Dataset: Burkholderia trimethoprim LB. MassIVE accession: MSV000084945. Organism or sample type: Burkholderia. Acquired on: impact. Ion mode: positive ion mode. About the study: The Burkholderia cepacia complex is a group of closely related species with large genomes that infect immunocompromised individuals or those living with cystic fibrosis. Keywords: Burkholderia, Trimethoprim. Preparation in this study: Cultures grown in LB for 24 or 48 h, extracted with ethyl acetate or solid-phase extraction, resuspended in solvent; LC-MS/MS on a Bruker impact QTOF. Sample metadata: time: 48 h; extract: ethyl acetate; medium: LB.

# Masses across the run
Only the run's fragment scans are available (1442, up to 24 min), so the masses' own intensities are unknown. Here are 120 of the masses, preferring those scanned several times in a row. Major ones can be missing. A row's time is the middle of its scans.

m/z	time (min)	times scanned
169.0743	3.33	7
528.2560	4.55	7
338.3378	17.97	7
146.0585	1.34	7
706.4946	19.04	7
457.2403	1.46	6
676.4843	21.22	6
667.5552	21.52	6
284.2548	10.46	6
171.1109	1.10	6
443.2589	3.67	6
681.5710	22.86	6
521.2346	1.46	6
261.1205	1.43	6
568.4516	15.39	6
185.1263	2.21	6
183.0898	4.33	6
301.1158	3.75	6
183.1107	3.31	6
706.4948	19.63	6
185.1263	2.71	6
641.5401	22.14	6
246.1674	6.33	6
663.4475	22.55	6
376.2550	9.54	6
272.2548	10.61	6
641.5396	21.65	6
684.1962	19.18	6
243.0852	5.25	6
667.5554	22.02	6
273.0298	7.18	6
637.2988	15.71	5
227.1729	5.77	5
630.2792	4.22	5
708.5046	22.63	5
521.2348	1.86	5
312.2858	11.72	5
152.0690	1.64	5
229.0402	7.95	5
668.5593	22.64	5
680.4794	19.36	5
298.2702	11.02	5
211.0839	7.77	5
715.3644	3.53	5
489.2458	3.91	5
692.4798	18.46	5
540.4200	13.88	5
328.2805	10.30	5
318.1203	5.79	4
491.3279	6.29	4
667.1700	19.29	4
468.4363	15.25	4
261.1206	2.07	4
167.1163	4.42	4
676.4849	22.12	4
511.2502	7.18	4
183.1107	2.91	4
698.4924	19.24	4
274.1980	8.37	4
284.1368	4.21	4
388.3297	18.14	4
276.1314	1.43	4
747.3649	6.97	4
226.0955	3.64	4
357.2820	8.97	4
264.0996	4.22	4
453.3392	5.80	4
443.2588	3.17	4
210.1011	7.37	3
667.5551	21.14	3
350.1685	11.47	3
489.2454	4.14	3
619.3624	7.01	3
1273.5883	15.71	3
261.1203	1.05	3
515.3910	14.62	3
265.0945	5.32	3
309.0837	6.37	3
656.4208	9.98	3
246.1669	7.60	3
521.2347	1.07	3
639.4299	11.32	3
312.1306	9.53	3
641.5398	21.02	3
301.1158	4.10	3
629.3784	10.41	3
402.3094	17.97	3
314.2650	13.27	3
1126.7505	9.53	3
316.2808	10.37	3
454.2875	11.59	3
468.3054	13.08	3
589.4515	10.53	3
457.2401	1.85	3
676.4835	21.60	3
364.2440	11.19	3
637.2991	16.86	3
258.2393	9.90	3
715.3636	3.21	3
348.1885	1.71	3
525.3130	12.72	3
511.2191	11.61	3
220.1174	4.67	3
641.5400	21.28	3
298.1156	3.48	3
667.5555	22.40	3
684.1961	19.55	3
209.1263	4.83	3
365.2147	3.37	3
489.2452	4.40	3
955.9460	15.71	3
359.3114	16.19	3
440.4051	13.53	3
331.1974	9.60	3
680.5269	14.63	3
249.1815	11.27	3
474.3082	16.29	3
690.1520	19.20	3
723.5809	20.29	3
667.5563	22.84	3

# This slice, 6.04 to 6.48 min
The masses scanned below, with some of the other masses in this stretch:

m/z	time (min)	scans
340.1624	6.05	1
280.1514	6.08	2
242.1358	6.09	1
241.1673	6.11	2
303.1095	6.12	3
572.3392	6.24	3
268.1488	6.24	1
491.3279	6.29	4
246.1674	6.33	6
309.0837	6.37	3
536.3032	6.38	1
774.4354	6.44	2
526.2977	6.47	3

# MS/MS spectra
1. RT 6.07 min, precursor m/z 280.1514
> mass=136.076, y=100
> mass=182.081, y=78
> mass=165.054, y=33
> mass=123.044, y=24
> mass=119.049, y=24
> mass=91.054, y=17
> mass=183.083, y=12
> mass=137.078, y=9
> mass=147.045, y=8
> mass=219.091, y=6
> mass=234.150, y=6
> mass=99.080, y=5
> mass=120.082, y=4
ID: Best ion formula, uncertain: C15H22NO4+.
Assigned peaks: 91.054: C7H7+; 99.080: C6H11O+; 119.049: C8H7O+; 120.082: C8H10N+; 123.044: C7H7O2+; 136.076: C8H10NO+; 147.045: C9H7O2+; 165.054: C9H9O3+; 182.081: C9H12NO3+; 234.150: C14H20NO2+

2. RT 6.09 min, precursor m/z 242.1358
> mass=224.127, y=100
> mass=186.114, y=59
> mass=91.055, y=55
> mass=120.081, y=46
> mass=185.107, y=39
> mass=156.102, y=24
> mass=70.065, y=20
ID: Fragments with one fitting formula: 70.065 C4H8N+. Commonly read as 70.065 (proline immonium), though other structures fit.

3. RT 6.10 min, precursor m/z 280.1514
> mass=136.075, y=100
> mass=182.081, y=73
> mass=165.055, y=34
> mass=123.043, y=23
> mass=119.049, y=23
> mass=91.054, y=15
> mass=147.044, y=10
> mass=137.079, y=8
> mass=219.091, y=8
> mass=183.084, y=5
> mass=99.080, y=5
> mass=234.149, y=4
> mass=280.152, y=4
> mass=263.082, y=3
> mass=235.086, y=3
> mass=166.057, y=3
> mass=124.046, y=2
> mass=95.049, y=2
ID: Best ion formula, uncertain: C15H22NO4+.
Assigned peaks: 91.054: C7H7+; 99.080: C6H11O+; 119.049: C8H7O+; 123.043: C7H7O2+; 136.075: C8H10NO+; 147.044: C9H7O2+; 165.055: C9H9O3+; 182.081: C9H12NO3+; 234.149: C14H20NO2+; 280.152: C15H22NO4+ (precursor)

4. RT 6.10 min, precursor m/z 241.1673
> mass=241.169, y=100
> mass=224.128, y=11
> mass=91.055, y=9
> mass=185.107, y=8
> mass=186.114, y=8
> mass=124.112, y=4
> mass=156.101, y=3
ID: Composition C16H21N2+; not identified further.
Assigned peaks: 91.055: C7H7+; 124.112: C8H14N+; 185.107: C12H13N2+; 241.169: C16H21N2+ (precursor)

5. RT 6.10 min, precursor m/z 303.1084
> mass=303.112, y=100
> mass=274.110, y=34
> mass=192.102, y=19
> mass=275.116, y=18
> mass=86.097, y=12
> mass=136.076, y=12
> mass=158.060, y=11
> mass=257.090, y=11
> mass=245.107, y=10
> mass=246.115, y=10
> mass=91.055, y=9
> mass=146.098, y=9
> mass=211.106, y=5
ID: Fragments with one fitting formula: 91.055 C7H7+, 86.097 C5H12N+. Commonly read as 91.055 (benzyl or tropylium), 86.097 (leucine or isoleucine immonium), though other structures fit.

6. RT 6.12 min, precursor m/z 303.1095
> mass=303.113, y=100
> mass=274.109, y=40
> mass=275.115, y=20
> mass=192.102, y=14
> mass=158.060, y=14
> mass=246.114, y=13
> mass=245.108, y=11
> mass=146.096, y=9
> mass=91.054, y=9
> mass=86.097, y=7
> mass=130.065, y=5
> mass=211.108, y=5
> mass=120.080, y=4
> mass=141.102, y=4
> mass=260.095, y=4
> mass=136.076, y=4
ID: C19H15N2O2+; most likely C19H14N2O2 as [M+H]+. No structure assigned.
Assigned peaks: 91.054: C7H7+; 130.065: C9H8N+; 158.060: C10H8NO+; 245.108: C17H13N2+; 275.115: C18H15N2O+; 303.113: C19H15N2O2+ (precursor)

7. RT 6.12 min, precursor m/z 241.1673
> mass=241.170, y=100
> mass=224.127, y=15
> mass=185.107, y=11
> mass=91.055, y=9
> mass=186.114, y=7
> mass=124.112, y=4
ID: Composition C16H21N2+; not identified further.
Assigned peaks: 91.055: C7H7+; 124.112: C8H14N+; 185.107: C12H13N2+; 241.170: C16H21N2+ (precursor)

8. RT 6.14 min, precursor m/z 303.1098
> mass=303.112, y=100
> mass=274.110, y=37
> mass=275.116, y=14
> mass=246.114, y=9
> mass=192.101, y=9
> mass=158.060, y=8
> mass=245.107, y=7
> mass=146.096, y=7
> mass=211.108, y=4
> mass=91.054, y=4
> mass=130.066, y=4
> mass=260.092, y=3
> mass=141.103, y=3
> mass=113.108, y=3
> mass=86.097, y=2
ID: C19H15N2O2+; most likely C19H14N2O2 as [M+H]+. No structure assigned.
Assigned peaks: 91.054: C7H7+; 130.066: C9H8N+; 158.060: C10H8NO+; 245.107: C17H13N2+; 303.112: C19H15N2O2+ (precursor)

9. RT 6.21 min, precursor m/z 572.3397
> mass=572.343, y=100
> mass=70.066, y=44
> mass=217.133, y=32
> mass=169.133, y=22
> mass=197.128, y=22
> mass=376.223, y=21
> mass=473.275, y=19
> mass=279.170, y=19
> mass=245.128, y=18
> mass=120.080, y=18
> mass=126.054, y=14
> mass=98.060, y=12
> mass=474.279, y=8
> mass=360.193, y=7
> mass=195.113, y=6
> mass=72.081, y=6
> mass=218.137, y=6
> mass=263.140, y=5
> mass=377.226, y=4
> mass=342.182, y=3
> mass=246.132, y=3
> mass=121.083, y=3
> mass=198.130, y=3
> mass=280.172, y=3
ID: Tentatively CC(C)CC(NC(=O)C(Cc1ccccc1)NC(=O)C1CCCN1C(=O)C1CCCN1C(=O)C(N)C(C)C)C(=O)O or a related isomer (C30H45N5O6, [M+H]+). Likely class: Polypeptides.
Assigned peaks: 70.066: C4H8N+; 72.081: C4H10N+; 98.060: C5H8NO+; 120.080: C8H10N+; 126.054: C6H8NO2+; 169.133: C9H17N2O+; 195.113: C10H15N2O2+; 197.128: C10H17N2O2+; 217.133: C13H17N2O+; 245.128: C14H17N2O2+; 263.140: C14H19N2O3+; 279.170: C15H23N2O3+; 342.182: C19H24N3O3+; 360.193: C19H26N3O4+; 473.275: C25H37N4O5+; 572.343: C30H46N5O6+ (precursor)

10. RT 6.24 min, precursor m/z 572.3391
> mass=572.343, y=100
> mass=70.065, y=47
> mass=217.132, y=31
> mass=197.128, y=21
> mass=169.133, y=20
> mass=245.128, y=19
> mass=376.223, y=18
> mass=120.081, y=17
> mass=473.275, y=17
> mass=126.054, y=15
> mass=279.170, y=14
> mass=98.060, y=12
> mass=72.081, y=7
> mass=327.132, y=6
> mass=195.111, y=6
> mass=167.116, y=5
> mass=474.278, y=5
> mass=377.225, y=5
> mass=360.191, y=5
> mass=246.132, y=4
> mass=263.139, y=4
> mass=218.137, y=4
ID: Tentatively CC(C)CC(NC(=O)C(Cc1ccccc1)NC(=O)C1CCCN1C(=O)C1CCCN1C(=O)C(N)C(C)C)C(=O)O or a related isomer (C30H45N5O6, [M+H]+). Likely class: Polypeptides.
Assigned peaks: 70.065: C4H8N+; 72.081: C4H10N+; 98.060: C5H8NO+; 120.081: C8H10N+; 126.054: C6H8NO2+; 169.133: C9H17N2O+; 197.128: C10H17N2O2+; 217.132: C13H17N2O+; 245.128: C14H17N2O2+; 263.139: C14H19N2O3+; 279.170: C15H23N2O3+; 376.223: C20H30N3O4+; 473.275: C25H37N4O5+; 572.343: C30H46N5O6+ (precursor)

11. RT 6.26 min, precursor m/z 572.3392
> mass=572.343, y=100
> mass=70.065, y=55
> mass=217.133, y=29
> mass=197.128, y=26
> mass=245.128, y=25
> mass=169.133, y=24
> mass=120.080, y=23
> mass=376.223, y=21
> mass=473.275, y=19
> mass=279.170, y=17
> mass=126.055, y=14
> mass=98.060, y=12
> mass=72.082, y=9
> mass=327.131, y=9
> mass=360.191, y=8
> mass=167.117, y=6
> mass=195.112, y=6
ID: Tentatively CC(C)CC(NC(=O)C(Cc1ccccc1)NC(=O)C1CCCN1C(=O)C1CCCN1C(=O)C(N)C(C)C)C(=O)O or a related isomer (C30H45N5O6, [M+H]+). Likely class: Polypeptides.
Assigned peaks: 70.065: C4H8N+; 72.082: C4H10N+; 98.060: C5H8NO+; 120.080: C8H10N+; 126.055: C6H8NO2+; 167.117: C9H15N2O+; 169.133: C9H17N2O+; 195.112: C10H15N2O2+; 197.128: C10H17N2O2+; 217.133: C13H17N2O+; 245.128: C14H17N2O2+; 279.170: C15H23N2O3+; 360.191: C19H26N3O4+; 376.223: C20H30N3O4+; 473.275: C25H37N4O5+; 572.343: C30H46N5O6+ (precursor)

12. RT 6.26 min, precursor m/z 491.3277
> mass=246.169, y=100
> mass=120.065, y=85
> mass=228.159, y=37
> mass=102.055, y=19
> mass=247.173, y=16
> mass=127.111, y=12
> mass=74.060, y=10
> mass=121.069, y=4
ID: Composition C24H47N2O8+; not identified further. This scan alone may not settle the call.
Assigned peaks: 74.060: C3H8NO+; 102.055: C4H8NO2+; 120.065: C4H10NO3+; 127.111: C8H15O+; 228.159: C12H22NO3+; 246.169: C12H24NO4+

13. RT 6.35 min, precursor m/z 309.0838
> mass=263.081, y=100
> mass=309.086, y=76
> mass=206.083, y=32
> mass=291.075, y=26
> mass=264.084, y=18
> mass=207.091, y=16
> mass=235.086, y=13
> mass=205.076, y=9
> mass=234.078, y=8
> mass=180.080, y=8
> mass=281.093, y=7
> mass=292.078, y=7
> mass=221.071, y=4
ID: [M+H]+ of C17H12N2O4, probably Flazin, O=C(O)c1cc2c([nH]c3ccccc32)c(-c2ccc(CO)o2)n1.
Assigned peaks: 180.080: C13H10N+; 205.076: C14H9N2+; 207.091: C14H11N2+; 221.071: C14H9N2O+; 235.086: C15H11N2O+; 263.081: C16H11N2O2+; 281.093: C16H13N2O3+; 291.075: C17H11N2O3+; 309.086: C17H13N2O4+ (precursor)
Possible structures for C17H12N2O4 [M+H]+ (probability): Flazin, O=C(O)c1cc2c([nH]c3ccccc32)c(-c2ccc(CO)o2)n1, p=0.80; not listed, p=0.20

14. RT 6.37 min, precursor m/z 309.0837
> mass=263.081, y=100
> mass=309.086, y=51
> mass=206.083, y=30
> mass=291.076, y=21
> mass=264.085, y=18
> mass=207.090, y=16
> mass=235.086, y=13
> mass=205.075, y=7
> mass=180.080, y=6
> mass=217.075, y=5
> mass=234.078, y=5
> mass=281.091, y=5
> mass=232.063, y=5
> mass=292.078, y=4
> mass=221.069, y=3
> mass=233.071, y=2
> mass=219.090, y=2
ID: [M+H]+ of C17H12N2O4, probably Flazin, O=C(O)c1cc2c([nH]c3ccccc32)c(-c2ccc(CO)o2)n1.
Assigned peaks: 180.080: C13H10N+; 205.075: C14H9N2+; 217.075: C15H9N2+; 235.086: C15H11N2O+; 263.081: C16H11N2O2+; 281.091: C16H13N2O3+; 291.076: C17H11N2O3+; 309.086: C17H13N2O4+ (precursor)
Possible structures for C17H12N2O4 [M+H]+ (probability): Flazin, O=C(O)c1cc2c([nH]c3ccccc32)c(-c2ccc(CO)o2)n1, p=0.81; not listed, p=0.19

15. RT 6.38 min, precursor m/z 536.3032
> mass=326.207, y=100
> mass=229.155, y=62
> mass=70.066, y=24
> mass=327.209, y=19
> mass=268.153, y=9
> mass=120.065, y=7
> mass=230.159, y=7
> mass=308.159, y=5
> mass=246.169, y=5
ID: Best ion formula, uncertain: C26H42N5O7+.
Assigned peaks: 70.066: C4H8N+; 120.065: C4H10NO3+; 229.155: C11H21N2O3+; 326.207: C16H28N3O4+

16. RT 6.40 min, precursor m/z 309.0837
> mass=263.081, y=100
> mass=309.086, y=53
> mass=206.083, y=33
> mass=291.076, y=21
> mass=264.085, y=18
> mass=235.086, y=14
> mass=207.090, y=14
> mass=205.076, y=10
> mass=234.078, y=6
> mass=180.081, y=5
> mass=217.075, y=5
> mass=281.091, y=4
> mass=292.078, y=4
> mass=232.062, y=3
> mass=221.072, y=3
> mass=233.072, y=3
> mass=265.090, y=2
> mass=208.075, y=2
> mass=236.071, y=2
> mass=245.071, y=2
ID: [M+H]+ of C17H12N2O4, probably Flazin, O=C(O)c1cc2c([nH]c3ccccc32)c(-c2ccc(CO)o2)n1. Likely class: Harmala alkaloids.
Assigned peaks: 180.081: C13H10N+; 205.076: C14H9N2+; 207.090: C14H11N2+; 217.075: C15H9N2+; 235.086: C15H11N2O+; 263.081: C16H11N2O2+; 281.091: C16H13N2O3+; 291.076: C17H11N2O3+; 309.086: C17H13N2O4+ (precursor)
Possible structures for C17H12N2O4 [M+H]+ (probability): Flazin, O=C(O)c1cc2c([nH]c3ccccc32)c(-c2ccc(CO)o2)n1, p=0.81; not listed, p=0.19

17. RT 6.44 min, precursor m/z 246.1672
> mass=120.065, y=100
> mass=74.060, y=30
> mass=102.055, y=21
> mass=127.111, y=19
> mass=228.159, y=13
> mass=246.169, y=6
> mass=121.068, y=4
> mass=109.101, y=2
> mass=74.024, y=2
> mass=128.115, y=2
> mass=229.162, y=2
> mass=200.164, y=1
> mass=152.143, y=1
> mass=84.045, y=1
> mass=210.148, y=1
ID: Composition C12H24NO4+; not identified further.
Assigned peaks: 74.060: C3H8NO+; 102.055: C4H8NO2+; 120.065: C4H10NO3+; 127.111: C8H15O+; 228.159: C12H22NO3+; 246.169: C12H24NO4+ (precursor)

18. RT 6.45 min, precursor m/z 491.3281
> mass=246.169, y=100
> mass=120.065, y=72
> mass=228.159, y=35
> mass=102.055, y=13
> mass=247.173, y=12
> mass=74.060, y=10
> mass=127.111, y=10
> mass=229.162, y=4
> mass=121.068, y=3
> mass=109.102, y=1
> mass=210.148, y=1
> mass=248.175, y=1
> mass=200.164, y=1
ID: Composition C24H47N2O8+; not identified further.
Assigned peaks: 74.060: C3H8NO+; 102.055: C4H8NO2+; 120.065: C4H10NO3+; 127.111: C8H15O+; 228.159: C12H22NO3+; 246.169: C12H24NO4+

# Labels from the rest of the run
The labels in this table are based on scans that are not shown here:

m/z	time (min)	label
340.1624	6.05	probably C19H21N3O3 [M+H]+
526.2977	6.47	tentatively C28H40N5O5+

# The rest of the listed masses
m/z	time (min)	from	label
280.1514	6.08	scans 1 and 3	tentatively C15H22NO4+
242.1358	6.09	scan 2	unlabelled
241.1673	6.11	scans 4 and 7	C16H21N2+
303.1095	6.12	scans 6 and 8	probably C19H14N2O2 [M+H]+
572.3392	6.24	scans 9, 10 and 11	tentatively CC(C)CC(NC(=O)C(Cc1ccccc1)NC(=O)C1CCCN1C(=O)C1CCCN1C(=O)C(N)C(C)C)C(=O)O or an isomer, C30H45N5O6 [M+H]+
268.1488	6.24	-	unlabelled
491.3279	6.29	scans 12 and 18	probably C24H47N2O8+
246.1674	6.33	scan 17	C12H24NO4+
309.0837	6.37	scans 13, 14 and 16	likely Flazin, C17H12N2O4 [M+H]+
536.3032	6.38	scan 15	tentatively C26H42N5O7+
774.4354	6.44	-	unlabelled